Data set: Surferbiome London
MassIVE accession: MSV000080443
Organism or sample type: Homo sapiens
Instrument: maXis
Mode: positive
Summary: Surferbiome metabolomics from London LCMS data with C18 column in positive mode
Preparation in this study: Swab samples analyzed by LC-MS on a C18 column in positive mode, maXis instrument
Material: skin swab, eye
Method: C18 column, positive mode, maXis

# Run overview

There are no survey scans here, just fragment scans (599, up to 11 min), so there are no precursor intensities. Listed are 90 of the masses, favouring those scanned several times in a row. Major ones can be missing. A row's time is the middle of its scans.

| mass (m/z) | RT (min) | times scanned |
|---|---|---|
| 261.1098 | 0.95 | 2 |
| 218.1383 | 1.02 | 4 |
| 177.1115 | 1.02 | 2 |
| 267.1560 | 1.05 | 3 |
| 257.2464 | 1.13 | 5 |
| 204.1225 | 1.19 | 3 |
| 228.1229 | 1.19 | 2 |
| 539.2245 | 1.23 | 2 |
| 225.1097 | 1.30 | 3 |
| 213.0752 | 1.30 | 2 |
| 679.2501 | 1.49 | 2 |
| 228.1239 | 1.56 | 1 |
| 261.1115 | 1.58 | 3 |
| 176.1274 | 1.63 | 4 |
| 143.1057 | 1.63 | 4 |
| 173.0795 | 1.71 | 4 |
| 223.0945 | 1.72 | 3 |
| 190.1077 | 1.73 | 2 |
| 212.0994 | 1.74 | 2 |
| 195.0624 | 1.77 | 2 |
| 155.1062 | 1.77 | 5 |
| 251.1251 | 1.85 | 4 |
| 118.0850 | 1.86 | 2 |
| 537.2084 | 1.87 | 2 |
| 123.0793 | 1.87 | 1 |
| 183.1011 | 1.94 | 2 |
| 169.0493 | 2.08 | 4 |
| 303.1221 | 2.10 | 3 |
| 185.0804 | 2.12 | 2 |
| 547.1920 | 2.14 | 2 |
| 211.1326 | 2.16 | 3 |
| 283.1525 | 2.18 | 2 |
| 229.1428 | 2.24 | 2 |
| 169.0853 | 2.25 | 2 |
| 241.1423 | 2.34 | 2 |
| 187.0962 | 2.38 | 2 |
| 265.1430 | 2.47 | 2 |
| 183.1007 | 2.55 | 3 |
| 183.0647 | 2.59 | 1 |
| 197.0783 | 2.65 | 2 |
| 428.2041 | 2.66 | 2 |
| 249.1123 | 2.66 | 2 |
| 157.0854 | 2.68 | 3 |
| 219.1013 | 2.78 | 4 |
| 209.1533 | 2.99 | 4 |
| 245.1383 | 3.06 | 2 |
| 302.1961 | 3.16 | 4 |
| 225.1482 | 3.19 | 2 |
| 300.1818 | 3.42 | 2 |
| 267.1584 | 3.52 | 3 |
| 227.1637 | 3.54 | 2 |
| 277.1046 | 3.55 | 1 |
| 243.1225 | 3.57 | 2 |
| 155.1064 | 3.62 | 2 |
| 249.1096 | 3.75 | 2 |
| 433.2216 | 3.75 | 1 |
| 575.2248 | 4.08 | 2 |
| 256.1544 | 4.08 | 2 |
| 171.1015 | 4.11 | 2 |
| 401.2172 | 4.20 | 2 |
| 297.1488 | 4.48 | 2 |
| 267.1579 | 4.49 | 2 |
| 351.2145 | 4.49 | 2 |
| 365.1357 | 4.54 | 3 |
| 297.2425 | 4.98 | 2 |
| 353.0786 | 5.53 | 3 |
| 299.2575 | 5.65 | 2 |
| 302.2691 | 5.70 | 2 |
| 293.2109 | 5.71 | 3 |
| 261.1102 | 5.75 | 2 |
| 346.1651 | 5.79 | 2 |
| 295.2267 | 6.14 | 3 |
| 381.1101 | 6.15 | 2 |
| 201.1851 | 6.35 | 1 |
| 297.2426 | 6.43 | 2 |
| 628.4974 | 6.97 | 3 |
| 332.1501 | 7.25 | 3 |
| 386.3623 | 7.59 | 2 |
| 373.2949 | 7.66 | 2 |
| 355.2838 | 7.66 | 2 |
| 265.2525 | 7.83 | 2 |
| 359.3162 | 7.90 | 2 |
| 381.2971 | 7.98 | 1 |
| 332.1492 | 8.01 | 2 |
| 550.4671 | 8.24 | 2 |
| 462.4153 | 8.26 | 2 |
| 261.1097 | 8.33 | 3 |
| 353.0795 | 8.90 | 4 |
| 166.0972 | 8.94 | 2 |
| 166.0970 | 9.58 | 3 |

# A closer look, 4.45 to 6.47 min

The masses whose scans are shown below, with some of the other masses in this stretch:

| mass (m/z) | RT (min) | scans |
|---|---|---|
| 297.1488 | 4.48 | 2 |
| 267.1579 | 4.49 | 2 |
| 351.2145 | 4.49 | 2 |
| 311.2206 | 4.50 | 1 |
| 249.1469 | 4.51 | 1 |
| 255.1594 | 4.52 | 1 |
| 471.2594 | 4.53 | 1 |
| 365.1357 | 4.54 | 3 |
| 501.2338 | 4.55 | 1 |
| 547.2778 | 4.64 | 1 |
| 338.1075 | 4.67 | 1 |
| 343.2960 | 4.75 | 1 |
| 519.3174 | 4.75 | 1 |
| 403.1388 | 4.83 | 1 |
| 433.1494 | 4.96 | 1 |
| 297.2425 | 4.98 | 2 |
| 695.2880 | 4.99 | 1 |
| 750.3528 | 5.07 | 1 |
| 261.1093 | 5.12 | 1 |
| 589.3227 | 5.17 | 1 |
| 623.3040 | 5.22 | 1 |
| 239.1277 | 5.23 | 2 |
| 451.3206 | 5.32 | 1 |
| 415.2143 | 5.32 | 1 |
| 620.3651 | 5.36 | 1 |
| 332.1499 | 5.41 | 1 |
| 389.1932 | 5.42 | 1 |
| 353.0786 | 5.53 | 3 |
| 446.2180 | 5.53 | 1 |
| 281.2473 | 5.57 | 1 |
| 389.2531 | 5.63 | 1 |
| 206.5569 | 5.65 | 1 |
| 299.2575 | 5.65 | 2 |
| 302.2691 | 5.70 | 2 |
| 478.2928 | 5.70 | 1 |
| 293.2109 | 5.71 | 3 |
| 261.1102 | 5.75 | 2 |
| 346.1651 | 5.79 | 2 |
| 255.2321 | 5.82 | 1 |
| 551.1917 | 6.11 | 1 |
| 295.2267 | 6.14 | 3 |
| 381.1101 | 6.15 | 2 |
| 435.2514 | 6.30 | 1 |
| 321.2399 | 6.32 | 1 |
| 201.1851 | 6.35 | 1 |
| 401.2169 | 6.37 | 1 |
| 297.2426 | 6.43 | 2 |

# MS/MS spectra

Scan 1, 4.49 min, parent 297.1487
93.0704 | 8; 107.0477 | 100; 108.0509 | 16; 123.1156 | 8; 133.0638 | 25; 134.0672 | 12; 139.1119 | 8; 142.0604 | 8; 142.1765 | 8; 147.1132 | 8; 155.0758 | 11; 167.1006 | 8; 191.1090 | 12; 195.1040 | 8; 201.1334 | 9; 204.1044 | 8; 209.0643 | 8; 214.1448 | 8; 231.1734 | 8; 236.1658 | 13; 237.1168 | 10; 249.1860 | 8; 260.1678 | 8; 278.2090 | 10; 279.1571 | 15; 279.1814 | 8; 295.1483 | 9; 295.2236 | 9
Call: The ion is C19H21O3+. Confidence 0.95.
Ranked candidates for C19H20O3 [M+H]+: Platyphyllenone, O=C(C=CCCc1ccc(O)cc1)CCc1ccc(O)cc1 0.15 | none of these 0.85
Assigned peaks: 93.0704 C7H9+ | 107.0477 C7H7O+ | 123.1156 C9H15+ | 133.0638 C9H9O+ | 139.1119 C9H15O+

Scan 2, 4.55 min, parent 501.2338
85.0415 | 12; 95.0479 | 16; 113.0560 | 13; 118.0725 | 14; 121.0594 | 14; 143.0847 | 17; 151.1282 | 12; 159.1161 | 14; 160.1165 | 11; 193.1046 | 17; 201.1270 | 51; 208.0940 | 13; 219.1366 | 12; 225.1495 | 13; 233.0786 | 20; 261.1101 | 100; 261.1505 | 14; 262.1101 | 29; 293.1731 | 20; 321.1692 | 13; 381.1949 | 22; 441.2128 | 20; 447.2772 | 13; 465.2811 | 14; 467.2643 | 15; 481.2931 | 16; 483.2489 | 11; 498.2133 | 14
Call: Tentative composition C24H37O11+. This ion alone may not settle the call.

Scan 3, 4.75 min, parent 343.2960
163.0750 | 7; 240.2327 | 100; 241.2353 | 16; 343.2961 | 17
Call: The ion is C19H39N2O3+. Confidence 1.00.
Assigned peaks: 163.0750 C10H11O2+ | 240.2327 C15H30NO+ | 343.2961 C19H39N2O3+ precursor

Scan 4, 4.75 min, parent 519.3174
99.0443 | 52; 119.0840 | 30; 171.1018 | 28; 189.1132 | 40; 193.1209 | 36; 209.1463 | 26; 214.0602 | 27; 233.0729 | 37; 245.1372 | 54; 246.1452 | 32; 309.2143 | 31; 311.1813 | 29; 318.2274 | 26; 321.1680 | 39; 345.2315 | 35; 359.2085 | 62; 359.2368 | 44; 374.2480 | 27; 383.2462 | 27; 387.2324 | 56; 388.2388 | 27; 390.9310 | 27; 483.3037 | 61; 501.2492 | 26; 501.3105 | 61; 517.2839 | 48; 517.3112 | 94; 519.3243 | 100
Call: Fragments with one fitting formula: 171.1018 C9H15O3+, 99.0443 C5H7O2+. Formula: undetermined. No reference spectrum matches.

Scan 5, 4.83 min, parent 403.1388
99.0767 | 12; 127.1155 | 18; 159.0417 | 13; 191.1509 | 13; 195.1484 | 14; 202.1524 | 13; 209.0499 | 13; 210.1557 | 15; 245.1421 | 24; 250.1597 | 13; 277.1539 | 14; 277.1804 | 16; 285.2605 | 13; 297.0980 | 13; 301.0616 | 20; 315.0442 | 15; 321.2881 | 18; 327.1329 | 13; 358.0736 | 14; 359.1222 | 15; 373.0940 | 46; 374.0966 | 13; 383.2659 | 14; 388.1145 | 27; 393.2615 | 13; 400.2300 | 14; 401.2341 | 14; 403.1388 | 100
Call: Tentative composition C21H23O8+. Some main peaks are unassigned, so the spectrum may be mixed.

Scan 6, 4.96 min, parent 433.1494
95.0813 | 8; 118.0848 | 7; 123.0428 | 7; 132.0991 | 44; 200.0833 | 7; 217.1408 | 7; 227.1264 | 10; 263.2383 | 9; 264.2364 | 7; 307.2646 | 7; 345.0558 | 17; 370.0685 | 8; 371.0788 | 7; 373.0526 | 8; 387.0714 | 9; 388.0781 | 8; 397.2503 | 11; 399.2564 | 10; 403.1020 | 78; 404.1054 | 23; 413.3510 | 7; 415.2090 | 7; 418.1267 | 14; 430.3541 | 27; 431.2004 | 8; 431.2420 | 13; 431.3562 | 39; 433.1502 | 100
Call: Tentative composition C22H25O9+.

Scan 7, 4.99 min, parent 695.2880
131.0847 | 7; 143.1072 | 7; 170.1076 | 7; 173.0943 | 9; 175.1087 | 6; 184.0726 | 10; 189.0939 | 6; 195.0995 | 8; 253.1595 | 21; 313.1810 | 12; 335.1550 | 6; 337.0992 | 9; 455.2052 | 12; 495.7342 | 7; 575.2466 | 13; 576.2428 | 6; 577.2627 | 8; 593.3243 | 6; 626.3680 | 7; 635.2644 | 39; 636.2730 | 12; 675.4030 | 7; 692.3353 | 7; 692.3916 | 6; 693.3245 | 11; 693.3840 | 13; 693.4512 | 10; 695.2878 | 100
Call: Mass differences fit C2H4O2 to 635.2644. Fragments with one fitting formula: 131.0847 C10H11+. Formula: undetermined. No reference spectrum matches.

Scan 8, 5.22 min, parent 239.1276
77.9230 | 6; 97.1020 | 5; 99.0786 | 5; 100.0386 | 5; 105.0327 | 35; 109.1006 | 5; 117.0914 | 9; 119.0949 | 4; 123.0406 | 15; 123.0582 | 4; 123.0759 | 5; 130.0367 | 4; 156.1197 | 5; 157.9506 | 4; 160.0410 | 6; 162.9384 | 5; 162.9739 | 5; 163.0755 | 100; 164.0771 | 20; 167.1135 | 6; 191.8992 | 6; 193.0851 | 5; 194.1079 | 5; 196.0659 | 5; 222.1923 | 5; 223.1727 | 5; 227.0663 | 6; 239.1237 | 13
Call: Likely formula C13H18O4 ([M+H]+, ion C13H19O4+). Confidence 0.93.
Ranked candidates for C13H18O4 [M+H]+: 1-(2-hydroxypropoxy)propan-2-yl benzoate, CC(O)COCC(C)OC(=O)c1ccccc1 0.38 | 1-(1-hydroxypropan-2-yloxy)propan-2-yl benzoate, CC(CO)OCC(C)OC(=O)c1ccccc1 0.11 | none of these 0.51
Assigned peaks: 105.0327 C7H5O+ | 109.1006 C8H13+ | 117.0914 C6H13O2+ | 163.0755 C10H11O2+ loss of C3H8O2 | 193.0851 C11H13O3+ loss of C2H6O

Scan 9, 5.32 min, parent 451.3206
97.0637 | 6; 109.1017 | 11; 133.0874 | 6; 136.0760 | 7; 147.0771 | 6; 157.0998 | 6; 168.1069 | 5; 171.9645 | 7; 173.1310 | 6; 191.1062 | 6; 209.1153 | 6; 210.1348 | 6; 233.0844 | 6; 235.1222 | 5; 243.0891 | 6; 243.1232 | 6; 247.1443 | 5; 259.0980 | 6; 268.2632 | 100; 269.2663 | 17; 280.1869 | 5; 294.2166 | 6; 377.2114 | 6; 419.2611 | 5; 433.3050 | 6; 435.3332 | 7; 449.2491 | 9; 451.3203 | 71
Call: Likely formula C22H46N2O5S ([M+H]+, ion C22H47N2O5S+). Confidence 0.74.
Ranked candidates for C22H46N2O5S [M+H]+: CCCCCCCCCCCCCC(=O)NCCC[N+](C)(C)CC(O)CS(=O)(=O)[O-] 0.45 | none of these 0.55
Assigned peaks: 97.0637 C6H9O+ | 109.1017 C8H13+ | 136.0760 C8H10NO+ | 157.0998 C12H13+ | 173.1310 C13H17+ | 191.1062 C12H15O2+ | 209.1153 C12H17O3+ | 233.0844 C10H17O4S+ | 243.1232 C12H19O5+ | 268.2632 C17H34NO+ | 433.3050 C22H45N2O4S+ loss of H2O | 451.3203 C22H47N2O5S+ precursor

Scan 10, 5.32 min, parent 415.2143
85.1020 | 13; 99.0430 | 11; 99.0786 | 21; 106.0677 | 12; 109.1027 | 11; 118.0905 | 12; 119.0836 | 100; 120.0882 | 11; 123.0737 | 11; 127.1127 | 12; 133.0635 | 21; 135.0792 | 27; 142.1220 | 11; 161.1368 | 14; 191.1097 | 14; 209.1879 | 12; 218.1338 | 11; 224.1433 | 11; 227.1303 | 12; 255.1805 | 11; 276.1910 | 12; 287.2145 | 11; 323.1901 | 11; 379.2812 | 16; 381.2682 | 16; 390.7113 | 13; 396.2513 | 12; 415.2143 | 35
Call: Tentative composition C24H31O6+. A better scan would help confirm this. Some main peaks are unassigned, so the spectrum may be mixed.

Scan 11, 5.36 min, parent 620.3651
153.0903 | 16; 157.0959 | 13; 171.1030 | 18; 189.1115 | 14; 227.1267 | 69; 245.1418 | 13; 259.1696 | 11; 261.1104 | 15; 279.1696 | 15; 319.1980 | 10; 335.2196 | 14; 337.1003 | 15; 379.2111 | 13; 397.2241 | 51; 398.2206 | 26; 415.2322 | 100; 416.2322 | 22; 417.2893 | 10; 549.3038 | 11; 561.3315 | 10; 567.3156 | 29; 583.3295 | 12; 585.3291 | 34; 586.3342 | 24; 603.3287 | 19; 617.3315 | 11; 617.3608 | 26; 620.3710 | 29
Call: Tentative composition C30H54NO12+.
Assigned peaks: 153.0903 C9H13O2+ | 171.1030 C12H13N+• | 189.1115 C9H17O4+ | 227.1267 C12H19O4+ | 259.1696 C17H23O2+ | 261.1104 C15H17O4+ | 335.2196 C20H31O4+ | 415.2322 C21H35O8+ | 549.3038 C30H45O9+ | 567.3156 C30H47O10+ loss of 2 H2O + NH3 | 583.3295 C30H49NO10+• | 586.3342 C30H50O11+•

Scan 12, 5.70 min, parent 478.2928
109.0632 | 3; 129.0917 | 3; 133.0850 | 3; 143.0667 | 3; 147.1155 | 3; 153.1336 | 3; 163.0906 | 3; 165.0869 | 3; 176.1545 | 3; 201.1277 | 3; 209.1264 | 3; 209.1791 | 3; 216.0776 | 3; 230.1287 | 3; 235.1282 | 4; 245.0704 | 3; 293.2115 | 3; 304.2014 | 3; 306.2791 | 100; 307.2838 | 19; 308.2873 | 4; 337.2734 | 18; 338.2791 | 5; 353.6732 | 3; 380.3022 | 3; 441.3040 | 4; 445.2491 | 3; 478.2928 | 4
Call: Probably LPE 18:2, C23H44NO7P, as [M+H]+. Confidence 0.74.
Assigned peaks: 306.2791 C20H36NO+ | 337.2734 C21H37O3+ | 478.2928 C23H45NO7P+ precursor

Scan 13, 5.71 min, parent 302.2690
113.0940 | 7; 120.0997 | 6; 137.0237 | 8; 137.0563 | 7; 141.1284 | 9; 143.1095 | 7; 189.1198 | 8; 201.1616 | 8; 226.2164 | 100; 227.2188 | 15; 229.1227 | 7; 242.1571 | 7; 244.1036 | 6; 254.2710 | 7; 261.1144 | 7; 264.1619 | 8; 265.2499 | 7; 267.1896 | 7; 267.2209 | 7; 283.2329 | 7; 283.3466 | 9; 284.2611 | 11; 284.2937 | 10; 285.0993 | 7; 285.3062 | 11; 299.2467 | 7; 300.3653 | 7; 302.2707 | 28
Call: The ion is C17H36NO3+. Confidence 0.92.
Assigned peaks: 226.2164 C14H28NO+ loss of C3H8O2 | 302.2707 C17H36NO3+ precursor

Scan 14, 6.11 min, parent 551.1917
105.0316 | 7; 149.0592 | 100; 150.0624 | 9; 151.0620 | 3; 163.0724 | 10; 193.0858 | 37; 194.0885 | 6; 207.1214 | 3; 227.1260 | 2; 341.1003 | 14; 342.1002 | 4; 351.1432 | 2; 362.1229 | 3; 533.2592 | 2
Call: Likely formula C30H30O10 ([M+H]+, ion C30H31O10+). Confidence 0.95.
Ranked candidates for C30H30O10 [M+H]+: O=C(OCCOCCOC(=O)c1ccccc1C(=O)OCCOCCOC(=O)c1ccccc1)c1ccccc1 (in silico) 0.22 | none of these 0.78
Assigned peaks: 149.0592 C9H9O2+ | 193.0858 C11H13O3+ | 341.1003 C19H17O6+

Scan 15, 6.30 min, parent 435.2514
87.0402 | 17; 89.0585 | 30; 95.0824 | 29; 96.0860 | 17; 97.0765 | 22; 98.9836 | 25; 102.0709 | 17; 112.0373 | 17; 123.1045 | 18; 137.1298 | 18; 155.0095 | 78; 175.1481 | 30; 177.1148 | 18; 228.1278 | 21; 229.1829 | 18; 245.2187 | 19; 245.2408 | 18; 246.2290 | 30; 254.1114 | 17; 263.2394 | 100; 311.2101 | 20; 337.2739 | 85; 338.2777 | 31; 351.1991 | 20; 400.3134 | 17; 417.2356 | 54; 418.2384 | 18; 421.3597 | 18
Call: Tentative composition C21H40O7P+.

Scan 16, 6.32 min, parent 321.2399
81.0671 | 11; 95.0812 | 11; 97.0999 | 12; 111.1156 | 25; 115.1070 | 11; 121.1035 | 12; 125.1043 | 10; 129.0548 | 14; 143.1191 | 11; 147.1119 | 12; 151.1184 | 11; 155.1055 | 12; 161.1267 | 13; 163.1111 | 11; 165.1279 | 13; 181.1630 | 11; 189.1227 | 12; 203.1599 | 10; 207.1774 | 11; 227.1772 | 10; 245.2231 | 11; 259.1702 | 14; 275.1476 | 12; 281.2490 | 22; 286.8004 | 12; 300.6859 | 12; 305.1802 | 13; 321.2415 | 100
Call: Fragments with one fitting formula: 129.0548 C6H9O3+, 111.1156 C8H15+, 97.0999 C7H13+. Formula: undetermined. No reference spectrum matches.

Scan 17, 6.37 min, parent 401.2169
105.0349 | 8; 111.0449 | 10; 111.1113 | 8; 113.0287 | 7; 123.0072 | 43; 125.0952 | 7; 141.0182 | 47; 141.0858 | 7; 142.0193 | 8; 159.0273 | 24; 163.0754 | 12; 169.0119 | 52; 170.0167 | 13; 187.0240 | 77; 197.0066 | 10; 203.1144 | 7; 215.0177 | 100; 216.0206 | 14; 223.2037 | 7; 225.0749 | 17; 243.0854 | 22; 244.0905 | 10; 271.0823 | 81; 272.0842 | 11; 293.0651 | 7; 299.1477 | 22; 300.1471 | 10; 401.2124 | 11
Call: Likely formula C20H32O8 ([M+H]+, ion C20H33O8+). Confidence 0.94. Likely class: Carboxylic acids and derivatives.
Assigned peaks: 125.0952 C8H13O+ | 141.0182 C6H5O4+ | 159.0273 C6H7O5+ | 163.0754 C10H11O2+ | 169.0119 C7H5O5+ | 187.0240 C7H7O6+ | 197.0066 C8H5O6+ | 215.0177 C8H7O7+ | 223.2037 C15H27O+ | 225.0749 C11H13O5+ | 243.0854 C11H15O6+ | 299.1477 C15H23O6+ | 401.2124 C20H33O8+ precursor

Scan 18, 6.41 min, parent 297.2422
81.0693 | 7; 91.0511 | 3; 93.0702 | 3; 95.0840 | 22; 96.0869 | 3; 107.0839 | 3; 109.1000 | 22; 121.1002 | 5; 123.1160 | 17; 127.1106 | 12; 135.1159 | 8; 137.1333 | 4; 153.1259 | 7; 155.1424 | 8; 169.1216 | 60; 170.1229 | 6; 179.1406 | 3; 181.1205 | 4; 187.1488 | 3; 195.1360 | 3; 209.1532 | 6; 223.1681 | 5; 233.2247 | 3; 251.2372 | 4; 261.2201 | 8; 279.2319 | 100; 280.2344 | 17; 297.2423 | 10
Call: The ion is C18H33O3+. Confidence 1.00.
Assigned peaks: 81.0693 C6H9+ | 109.1000 C8H13+ | 121.1002 C9H13+ | 123.1160 C9H15+ | 127.1106 C8H15O+ | 135.1159 C10H15+ | 153.1259 C10H17O+ | 155.1424 C10H19O+ | 169.1216 C10H17O2+ | 209.1532 C13H21O2+ loss of C5H12O | 223.1681 C14H23O2+ loss of C4H10O | 261.2201 C18H29O+ loss of 2 H2O | 279.2319 C18H31O2+ loss of H2O | 297.2423 C18H33O3+ precursor

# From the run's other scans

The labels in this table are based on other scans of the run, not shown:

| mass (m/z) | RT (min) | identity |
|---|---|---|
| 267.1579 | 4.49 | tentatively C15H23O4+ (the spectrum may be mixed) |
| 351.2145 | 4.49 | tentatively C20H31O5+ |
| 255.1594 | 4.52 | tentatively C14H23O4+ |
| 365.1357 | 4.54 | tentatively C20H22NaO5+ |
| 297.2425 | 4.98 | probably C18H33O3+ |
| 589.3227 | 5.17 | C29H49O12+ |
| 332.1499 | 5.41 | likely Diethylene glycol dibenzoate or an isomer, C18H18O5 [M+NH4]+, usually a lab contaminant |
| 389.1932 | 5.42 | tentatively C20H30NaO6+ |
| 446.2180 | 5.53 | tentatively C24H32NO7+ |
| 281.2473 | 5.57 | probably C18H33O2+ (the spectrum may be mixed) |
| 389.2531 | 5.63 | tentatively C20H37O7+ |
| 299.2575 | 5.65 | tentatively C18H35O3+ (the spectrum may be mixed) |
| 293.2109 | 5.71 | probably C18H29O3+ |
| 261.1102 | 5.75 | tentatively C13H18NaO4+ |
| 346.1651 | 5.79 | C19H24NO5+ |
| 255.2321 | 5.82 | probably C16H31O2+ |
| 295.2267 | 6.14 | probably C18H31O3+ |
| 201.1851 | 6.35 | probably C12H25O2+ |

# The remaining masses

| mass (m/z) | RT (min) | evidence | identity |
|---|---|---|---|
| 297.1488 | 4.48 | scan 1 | C19H21O3+ |
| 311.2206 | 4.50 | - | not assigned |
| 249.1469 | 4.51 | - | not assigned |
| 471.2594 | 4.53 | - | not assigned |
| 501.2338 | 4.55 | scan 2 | tentatively C24H37O11+ |
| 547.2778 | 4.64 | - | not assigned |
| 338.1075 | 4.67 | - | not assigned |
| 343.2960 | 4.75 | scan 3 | C19H39N2O3+ |
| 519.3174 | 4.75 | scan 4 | not assigned |
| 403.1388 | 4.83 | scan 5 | tentatively C21H23O8+ (the spectrum may be mixed) |
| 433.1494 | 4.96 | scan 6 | tentatively C22H25O9+ |
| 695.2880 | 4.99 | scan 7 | not assigned |
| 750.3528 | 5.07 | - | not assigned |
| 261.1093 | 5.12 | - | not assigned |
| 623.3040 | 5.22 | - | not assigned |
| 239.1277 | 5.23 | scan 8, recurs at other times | probably C13H18O4 [M+H]+ (perhaps background, or a peak's tail) |
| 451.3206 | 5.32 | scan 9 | probably C22H46N2O5S [M+H]+ |
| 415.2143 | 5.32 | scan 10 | tentatively C24H31O6+ (the spectrum may be mixed) |
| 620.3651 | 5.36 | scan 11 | tentatively C30H54NO12+ |
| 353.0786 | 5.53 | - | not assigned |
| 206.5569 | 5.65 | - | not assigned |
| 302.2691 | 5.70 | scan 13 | C17H36NO3+ |
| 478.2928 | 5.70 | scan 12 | likely LPE 18:2, C23H44NO7P [M+H]+ |
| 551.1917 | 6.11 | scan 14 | probably C30H30O10 [M+H]+ |
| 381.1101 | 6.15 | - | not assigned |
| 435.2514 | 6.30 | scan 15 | tentatively C21H40O7P+ |
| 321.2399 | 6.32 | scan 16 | not assigned |
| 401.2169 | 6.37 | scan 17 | probably C20H32O8 [M+H]+ |
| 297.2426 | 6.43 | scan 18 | C18H33O3+ |